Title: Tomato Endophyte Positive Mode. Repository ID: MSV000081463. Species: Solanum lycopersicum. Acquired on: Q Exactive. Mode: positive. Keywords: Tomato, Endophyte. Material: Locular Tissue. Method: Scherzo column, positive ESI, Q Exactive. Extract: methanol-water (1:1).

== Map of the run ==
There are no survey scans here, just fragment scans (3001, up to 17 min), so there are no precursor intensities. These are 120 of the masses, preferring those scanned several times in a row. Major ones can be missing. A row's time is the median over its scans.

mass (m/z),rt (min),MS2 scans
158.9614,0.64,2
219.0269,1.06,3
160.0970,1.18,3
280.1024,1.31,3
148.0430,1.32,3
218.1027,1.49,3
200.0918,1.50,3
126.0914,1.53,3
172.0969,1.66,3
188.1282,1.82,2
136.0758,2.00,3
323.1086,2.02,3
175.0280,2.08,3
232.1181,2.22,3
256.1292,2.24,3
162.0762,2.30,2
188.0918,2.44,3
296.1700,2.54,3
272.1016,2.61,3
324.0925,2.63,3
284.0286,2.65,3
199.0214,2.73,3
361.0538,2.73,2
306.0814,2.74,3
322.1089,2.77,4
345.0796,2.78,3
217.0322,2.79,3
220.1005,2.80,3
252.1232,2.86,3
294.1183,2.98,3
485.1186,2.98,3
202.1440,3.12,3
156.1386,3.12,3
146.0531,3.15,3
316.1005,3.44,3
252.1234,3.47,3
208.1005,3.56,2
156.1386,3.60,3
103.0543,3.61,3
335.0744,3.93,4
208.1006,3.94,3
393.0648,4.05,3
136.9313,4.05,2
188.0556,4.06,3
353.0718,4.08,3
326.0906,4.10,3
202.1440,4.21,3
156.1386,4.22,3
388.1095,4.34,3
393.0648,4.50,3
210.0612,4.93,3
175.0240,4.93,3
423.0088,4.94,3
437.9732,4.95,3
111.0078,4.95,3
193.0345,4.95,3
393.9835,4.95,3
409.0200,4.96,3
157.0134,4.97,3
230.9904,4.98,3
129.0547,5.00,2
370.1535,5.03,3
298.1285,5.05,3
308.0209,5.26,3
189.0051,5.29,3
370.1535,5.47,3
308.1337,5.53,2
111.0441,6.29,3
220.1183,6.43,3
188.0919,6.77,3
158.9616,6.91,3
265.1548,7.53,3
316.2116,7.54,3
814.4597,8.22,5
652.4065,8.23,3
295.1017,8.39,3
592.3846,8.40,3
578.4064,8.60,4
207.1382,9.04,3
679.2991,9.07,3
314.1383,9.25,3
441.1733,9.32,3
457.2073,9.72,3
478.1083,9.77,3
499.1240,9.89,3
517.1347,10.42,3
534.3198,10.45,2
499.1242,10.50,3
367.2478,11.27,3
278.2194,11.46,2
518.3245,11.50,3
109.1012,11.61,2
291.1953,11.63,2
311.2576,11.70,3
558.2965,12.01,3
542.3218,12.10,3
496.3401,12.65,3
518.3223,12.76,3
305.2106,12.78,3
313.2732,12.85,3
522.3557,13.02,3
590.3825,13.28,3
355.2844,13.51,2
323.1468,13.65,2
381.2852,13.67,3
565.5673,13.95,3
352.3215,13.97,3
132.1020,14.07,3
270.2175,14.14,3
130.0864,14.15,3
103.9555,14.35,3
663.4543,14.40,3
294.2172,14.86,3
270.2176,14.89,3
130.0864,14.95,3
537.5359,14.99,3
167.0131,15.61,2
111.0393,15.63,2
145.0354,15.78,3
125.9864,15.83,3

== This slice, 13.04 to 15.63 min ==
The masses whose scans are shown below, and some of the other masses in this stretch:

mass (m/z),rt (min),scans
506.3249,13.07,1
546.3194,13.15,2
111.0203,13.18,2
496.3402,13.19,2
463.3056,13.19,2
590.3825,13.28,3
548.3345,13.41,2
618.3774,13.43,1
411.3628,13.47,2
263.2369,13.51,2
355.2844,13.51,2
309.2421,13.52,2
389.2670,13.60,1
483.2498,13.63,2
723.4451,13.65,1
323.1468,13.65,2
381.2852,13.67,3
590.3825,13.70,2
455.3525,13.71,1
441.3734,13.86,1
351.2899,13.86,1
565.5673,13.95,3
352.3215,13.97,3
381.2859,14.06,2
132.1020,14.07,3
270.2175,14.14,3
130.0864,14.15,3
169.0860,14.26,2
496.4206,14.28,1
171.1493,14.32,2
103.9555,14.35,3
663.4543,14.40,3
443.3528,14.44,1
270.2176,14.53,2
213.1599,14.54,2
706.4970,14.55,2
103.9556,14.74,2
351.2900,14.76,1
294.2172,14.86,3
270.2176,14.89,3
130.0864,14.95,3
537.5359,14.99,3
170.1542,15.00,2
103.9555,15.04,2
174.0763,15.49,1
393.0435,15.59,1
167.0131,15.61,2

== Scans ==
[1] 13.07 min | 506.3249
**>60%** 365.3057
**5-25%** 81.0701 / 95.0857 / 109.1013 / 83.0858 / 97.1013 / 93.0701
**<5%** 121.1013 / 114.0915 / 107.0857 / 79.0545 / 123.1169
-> Level 3: LPE 20:2 | C25H48NO7P | [M+H]+. Double-bond position and branching are not determined.
Peak formulas, by exact mass: 81.0701 = C6H9+ | 83.0858 = C6H11+ | 93.0701 = C7H9+ | 95.0857 = C7H11+ | 97.1013 = C7H13+ | 107.0857 = C8H11+ | 109.1013 = C8H13+ | 114.0915 = C6H12NO+ | 121.1013 = C9H13+ | 365.3057 = C23H41O3+

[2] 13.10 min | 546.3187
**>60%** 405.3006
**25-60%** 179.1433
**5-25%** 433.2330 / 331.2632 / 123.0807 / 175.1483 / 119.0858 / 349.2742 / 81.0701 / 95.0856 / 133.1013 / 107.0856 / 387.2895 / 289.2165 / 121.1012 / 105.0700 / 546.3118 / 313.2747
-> Ion formula C27H49NO8P+; adduct and structure open. Estimated probability 0.96. Class: Glycerophospholipids.
Peak formulas, by exact mass: 81.0701 = C6H9+ | 95.0856 = C7H11+ | 105.0700 = C8H9+ | 107.0856 = C8H11+ | 119.0858 = C9H11+ | 121.1012 = C9H13+ | 123.0807 = C8H11O+ | 133.1013 = C10H13+ | 175.1483 = C13H19+ | 179.1433 = C12H19O+ | 289.2165 = C19H29O2+ | 313.2747 = C19H37O3+ | 331.2632 = C22H35O2+ | 349.2742 = C22H37O3+ | 387.2895 = C25H39O3+ | 405.3006 = C25H41O4+

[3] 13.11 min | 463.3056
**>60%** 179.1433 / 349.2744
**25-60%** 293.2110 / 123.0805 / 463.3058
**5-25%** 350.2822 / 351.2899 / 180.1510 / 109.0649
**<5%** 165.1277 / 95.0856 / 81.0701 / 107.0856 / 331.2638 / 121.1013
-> Ion formula C27H43O6+; adduct and structure open. Estimated probability 0.96.
Peak formulas, by exact mass: 81.0701 = C6H9+ | 95.0856 = C7H11+ | 109.0649 = C7H9O+ | 123.0805 = C8H11O+ | 165.1277 = C11H17O+ | 179.1433 = C12H19O+ | 293.2110 = C18H29O3+ | 349.2744 = C22H37O3+ | 350.2822 = C22H38O3+• | 351.2899 = C22H39O3+ | 463.3058 = C27H43O6+ precursor

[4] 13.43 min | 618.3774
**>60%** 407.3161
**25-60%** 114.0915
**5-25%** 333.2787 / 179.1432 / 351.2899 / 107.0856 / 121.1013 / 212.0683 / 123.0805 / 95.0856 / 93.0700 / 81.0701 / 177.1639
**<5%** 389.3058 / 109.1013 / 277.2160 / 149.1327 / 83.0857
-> Low-mass fragments fit 123.0805 C8H11O+, 121.1013 C9H13+, 114.0915 C6H12NO+, 107.0856 C8H11+, 95.0856 C7H11+, 93.0700 C7H9+, 81.0701 C6H9+. Ranked ion formulas (unconfirmed): C31H57NO9P+ 0.40. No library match.

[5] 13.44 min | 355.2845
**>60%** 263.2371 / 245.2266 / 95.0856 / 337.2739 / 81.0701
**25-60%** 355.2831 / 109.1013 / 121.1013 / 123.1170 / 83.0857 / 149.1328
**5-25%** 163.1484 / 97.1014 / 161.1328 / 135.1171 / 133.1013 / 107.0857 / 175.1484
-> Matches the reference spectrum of MG 18:2: C21H38O4, ion [M+H]+.
Peak formulas, by exact mass: 81.0701 = C6H9+ | 83.0857 = C6H11+ | 95.0856 = C7H11+ | 97.1014 = C7H13+ | 107.0857 = C8H11+ | 109.1013 = C8H13+ | 121.1013 = C9H13+ | 123.1170 = C9H15+ | 133.1013 = C10H13+ | 135.1171 = C10H15+ | 149.1328 = C11H17+ | 161.1328 = C12H17+ | 163.1484 = C12H19+ | 175.1484 = C13H19+ | 245.2266 = C18H29+ | 263.2371 = C18H31O+ (C3H8O3 lost) | 337.2739 = C21H37O3+ (H2O lost) | 355.2831 = C21H39O4+ precursor

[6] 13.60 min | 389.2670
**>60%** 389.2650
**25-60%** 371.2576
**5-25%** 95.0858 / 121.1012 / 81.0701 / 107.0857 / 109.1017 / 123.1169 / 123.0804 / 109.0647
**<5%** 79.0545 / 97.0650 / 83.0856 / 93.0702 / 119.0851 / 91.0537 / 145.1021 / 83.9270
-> Best ion formula, uncertain: C22H38NaO4+. Estimated probability 0.55.
Peak formulas, by exact mass: 79.0545 = C6H7+ | 81.0701 = C6H9+ | 83.0856 = C6H11+ | 91.0537 = C7H7+ | 93.0702 = C7H9+ | 95.0858 = C7H11+ | 97.0650 = C6H9O+ | 107.0857 = C8H11+ | 109.0647 = C7H9O+ | 109.1017 = C8H13+ | 119.0851 = C9H11+ | 121.1012 = C9H13+ | 123.0804 = C8H11O+ | 123.1169 = C9H15+ | 145.1021 = C11H13+ | 371.2576 = C22H36NaO3+ (H2O lost) | 389.2650 = C22H38NaO4+ precursor

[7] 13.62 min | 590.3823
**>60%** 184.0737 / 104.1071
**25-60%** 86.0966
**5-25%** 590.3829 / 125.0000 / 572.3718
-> Ion C30H57NO8P+, likely [M+H]+ of C30H56NO8P; structure open. Estimated probability 0.97.
Possible structures for C30H56NO8P [M+H]+ (probability): CCCCCc1oc(CCCCCCCCCCC(=O)OCC(O)COP(=O)([O-])OCC[N+](C)(C)C)c(C)c1C (in silico): 0.14 | CCCCCc1oc(CCCCCCCCCCC(=O)OC(CO)COP(=O)([O-])OCC[N+](C)(C)C)c(C)c1C (in silico): 0.06 | something else: 0.80
Peak formulas, by exact mass: 86.0966 = C5H12N+ | 104.1071 = C5H14NO+ | 125.0000 = C2H6O4P+ | 184.0737 = C5H15NO4P+ | 572.3718 = C30H55NO7P+ (H2O lost) | 590.3829 = C30H57NO8P+ precursor

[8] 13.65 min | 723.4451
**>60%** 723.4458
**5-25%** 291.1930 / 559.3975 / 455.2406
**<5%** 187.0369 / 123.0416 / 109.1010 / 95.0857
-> Ion C41H64NaO9+, likely [M+Na]+ of C41H64O9; structure open. Estimated probability 0.93.
Peak formulas, by exact mass: 123.0416 = C5H8NaO2+ | 187.0369 = C9H8NaO3+ | 291.1930 = C16H28NaO3+ | 455.2406 = C25H36NaO6+ | 723.4458 = C41H64NaO9+ precursor

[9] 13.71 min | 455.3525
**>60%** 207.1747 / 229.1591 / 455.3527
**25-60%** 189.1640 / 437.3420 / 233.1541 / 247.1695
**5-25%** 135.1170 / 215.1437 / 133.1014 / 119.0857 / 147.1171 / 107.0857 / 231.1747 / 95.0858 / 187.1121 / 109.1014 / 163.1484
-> Ion formula C30H47O3+; adduct and structure open. Estimated probability 1.00.
Peak formulas, by exact mass: 95.0858 = C7H11+ | 107.0857 = C8H11+ | 109.1014 = C8H13+ | 119.0857 = C9H11+ | 133.1014 = C10H13+ | 135.1170 = C10H15+ | 147.1171 = C11H15+ | 163.1484 = C12H19+ | 187.1121 = C13H15O+ | 189.1640 = C14H21+ | 207.1747 = C14H23O+ | 215.1437 = C15H19O+ | 229.1591 = C16H21O+ | 231.1747 = C16H23O+ | 233.1541 = C15H21O2+ | 247.1695 = C16H23O2+ | 437.3420 = C30H45O2+ (H2O lost) | 455.3527 = C30H47O3+ precursor

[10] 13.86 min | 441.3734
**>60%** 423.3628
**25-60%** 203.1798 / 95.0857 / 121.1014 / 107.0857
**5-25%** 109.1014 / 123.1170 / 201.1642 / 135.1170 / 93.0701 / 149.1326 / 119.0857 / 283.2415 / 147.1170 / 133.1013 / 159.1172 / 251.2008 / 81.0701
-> Ion formula C30H49O2+; adduct and structure open. Estimated probability 1.00.
Peak formulas, by exact mass: 81.0701 = C6H9+ | 93.0701 = C7H9+ | 95.0857 = C7H11+ | 107.0857 = C8H11+ | 109.1014 = C8H13+ | 119.0857 = C9H11+ | 121.1014 = C9H13+ | 123.1170 = C9H15+ | 133.1013 = C10H13+ | 135.1170 = C10H15+ | 147.1170 = C11H15+ | 149.1326 = C11H17+ | 159.1172 = C12H15+ | 201.1642 = C15H21+ | 203.1798 = C15H23+ | 251.2008 = C16H27O2+ | 283.2415 = C21H31+ | 423.3628 = C30H47O+ (H2O lost)

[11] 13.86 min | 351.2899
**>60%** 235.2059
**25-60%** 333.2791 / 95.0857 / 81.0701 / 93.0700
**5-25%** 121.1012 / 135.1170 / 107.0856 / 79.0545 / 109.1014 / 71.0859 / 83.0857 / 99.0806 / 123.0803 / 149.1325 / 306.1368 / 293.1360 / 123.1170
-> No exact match. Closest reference: FA 18:3;O ([M+H]+ 295.2268), shifted by +56.0626 (+C4H8). So [M+H]+ of C22H38O3. Suggests C4H8 more (longer chain). The link is tentative.
Peak formulas, by exact mass: 71.0859 = C5H11+ | 79.0545 = C6H7+ | 81.0701 = C6H9+ | 83.0857 = C6H11+ | 93.0700 = C7H9+ | 95.0857 = C7H11+ | 99.0806 = C6H11O+ | 107.0856 = C8H11+ | 109.1014 = C8H13+ | 121.1012 = C9H13+ | 123.1170 = C9H15+ | 135.1170 = C10H15+ | 149.1325 = C11H17+ | 235.2059 = C16H27O+ | 333.2791 = C22H37O2+ (H2O lost)

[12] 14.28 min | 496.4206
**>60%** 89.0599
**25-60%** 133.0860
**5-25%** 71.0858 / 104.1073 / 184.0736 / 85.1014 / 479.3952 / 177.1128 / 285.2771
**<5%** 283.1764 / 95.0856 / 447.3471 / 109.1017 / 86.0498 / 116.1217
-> Ion formula C26H58NO7+; adduct and structure open. Estimated probability 0.99.
Peak formulas, by exact mass: 71.0858 = C5H11+ | 85.1014 = C6H13+ | 95.0856 = C7H11+ | 109.1017 = C8H13+ | 283.1764 = C12H27O7+ | 479.3952 = C26H55O7+ (NH3 lost)

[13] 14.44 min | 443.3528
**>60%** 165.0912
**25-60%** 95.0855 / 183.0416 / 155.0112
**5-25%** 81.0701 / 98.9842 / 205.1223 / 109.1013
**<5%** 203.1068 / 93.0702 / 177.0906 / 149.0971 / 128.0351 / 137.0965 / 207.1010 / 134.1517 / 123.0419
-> Ion formula C29H47O3+; adduct and structure open. Estimated probability 0.97. Class: Prenol lipids.
Possible structures for C29H46O3 [M+H]+ (probability): CC(C)=CCCC(C)=CCCC(C)=CCCC(C)(O)CCc1c(C)c(O)c(C)c(C)c1O: 0.08 | CC(C)=CCCC(C)=CCCC(C)=CCCC(C)(O)CCc1c(C)c(C)c(O)c(O)c1C: 0.07 | CC(C)=CCCC(C)=CCCC(C)=CCCC(C)(O)CCc1c(C)c(C)c(C)c(O)c1O: 0.07 | something else: 0.78
Peak formulas, by exact mass: 81.0701 = C6H9+ | 93.0702 = C7H9+ | 95.0855 = C7H11+ | 109.1013 = C8H13+ | 149.0971 = C10H13O+ | 165.0912 = C10H13O2+ | 177.0906 = C11H13O2+ | 203.1068 = C13H15O2+ | 205.1223 = C13H17O2+

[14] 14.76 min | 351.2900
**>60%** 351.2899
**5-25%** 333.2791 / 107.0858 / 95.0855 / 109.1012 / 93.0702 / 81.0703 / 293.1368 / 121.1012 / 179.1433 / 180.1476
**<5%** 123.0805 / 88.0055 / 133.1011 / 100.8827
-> Ion formula C22H39O3+; adduct and structure open. Estimated probability 1.00.
Peak formulas, by exact mass: 81.0703 = C6H9+ | 93.0702 = C7H9+ | 95.0855 = C7H11+ | 107.0858 = C8H11+ | 109.1012 = C8H13+ | 121.1012 = C9H13+ | 123.0805 = C8H11O+ | 133.1011 = C10H13+ | 179.1433 = C12H19O+ | 333.2791 = C22H37O2+ (H2O lost) | 351.2899 = C22H39O3+ precursor

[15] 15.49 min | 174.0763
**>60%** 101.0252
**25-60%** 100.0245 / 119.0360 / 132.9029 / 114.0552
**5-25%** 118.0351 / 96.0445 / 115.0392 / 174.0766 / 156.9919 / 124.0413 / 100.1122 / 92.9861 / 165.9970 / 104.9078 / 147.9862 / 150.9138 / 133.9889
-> Best ion formula, uncertain: C7H12NO4+. Estimated probability 0.80.
Possible structures for C7H11NO4 [M+H]+ (probability): 3-amino-6-methoxy-3,6-dihydro-2H-pyran-2-carboxylic acid, COC1C=CC(N)C(C(=O)O)O1: 0.14 | methyl 3-oxo-3-(2-oxopropylamino)propanoate, COC(=O)CC(=O)NCC(C)=O: 0.05 | something else: 0.81
Peak formulas, by exact mass: 96.0445 = C5H6NO+ (C2H6O3 lost) | 114.0552 = C5H8NO2+ (C2H4O2 lost) | 115.0392 = C5H7O3+ (C2H5NO lost) | 119.0360 = C7H5NO+• | 174.0766 = C7H12NO4+ precursor

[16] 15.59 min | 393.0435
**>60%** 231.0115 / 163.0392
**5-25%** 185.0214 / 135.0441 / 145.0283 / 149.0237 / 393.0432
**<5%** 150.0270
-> Ion C15H14NaO11+, likely [M+Na]+ of C15H14O11; structure open. Estimated probability 0.98.
Peak formulas, by exact mass: 135.0441 = C8H7O2+ | 145.0283 = C9H5O2+ | 149.0237 = C8H5O3+ | 163.0392 = C9H7O3+ | 185.0214 = C9H6NaO3+ | 231.0115 = C6H8NaO8+ | 393.0432 = C15H14NaO11+ precursor

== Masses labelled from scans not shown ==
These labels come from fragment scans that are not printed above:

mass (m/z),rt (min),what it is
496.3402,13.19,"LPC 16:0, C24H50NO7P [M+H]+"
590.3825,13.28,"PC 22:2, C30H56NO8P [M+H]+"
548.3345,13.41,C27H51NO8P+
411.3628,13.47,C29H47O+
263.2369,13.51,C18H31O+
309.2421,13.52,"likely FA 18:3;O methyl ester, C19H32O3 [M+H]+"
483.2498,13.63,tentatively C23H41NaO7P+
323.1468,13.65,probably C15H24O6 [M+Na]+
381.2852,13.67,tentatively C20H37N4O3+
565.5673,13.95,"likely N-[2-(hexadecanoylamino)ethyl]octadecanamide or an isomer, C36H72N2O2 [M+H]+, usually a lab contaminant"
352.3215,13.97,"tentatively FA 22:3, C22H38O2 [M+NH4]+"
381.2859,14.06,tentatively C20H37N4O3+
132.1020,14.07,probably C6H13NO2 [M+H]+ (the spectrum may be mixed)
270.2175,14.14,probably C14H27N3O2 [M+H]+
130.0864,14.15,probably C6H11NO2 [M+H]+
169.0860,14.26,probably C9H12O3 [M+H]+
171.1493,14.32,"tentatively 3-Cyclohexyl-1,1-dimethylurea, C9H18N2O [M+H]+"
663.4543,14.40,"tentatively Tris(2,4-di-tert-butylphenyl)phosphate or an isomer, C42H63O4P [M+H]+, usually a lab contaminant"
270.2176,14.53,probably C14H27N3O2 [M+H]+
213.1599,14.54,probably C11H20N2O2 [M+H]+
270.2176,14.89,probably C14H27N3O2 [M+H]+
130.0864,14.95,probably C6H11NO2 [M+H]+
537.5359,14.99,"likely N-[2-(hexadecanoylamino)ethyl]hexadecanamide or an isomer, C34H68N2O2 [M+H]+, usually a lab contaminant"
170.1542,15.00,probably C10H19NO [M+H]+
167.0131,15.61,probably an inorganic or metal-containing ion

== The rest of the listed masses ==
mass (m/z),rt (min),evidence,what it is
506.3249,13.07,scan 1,"LPE 20:2, C25H48NO7P [M+H]+"
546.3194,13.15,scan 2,C27H49NO8P+
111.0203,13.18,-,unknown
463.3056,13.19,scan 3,C27H43O6+
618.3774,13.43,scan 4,unknown
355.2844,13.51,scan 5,"putatively MG 18:2, C21H38O4 [M+H]+"
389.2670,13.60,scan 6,tentatively C22H38NaO4+
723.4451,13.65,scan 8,probably C41H64O9 [M+Na]+
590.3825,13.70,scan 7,probably C30H56NO8P [M+H]+
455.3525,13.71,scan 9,C30H47O3+
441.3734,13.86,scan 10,C30H49O2+
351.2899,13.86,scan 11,probably C22H38O3 [M+H]+
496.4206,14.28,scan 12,C26H58NO7+
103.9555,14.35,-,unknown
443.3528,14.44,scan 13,C29H47O3+
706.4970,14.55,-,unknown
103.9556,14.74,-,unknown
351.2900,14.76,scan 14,C22H39O3+
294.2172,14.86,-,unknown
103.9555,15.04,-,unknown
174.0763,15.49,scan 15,tentatively C7H12NO4+
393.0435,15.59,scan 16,probably C15H14O11 [M+Na]+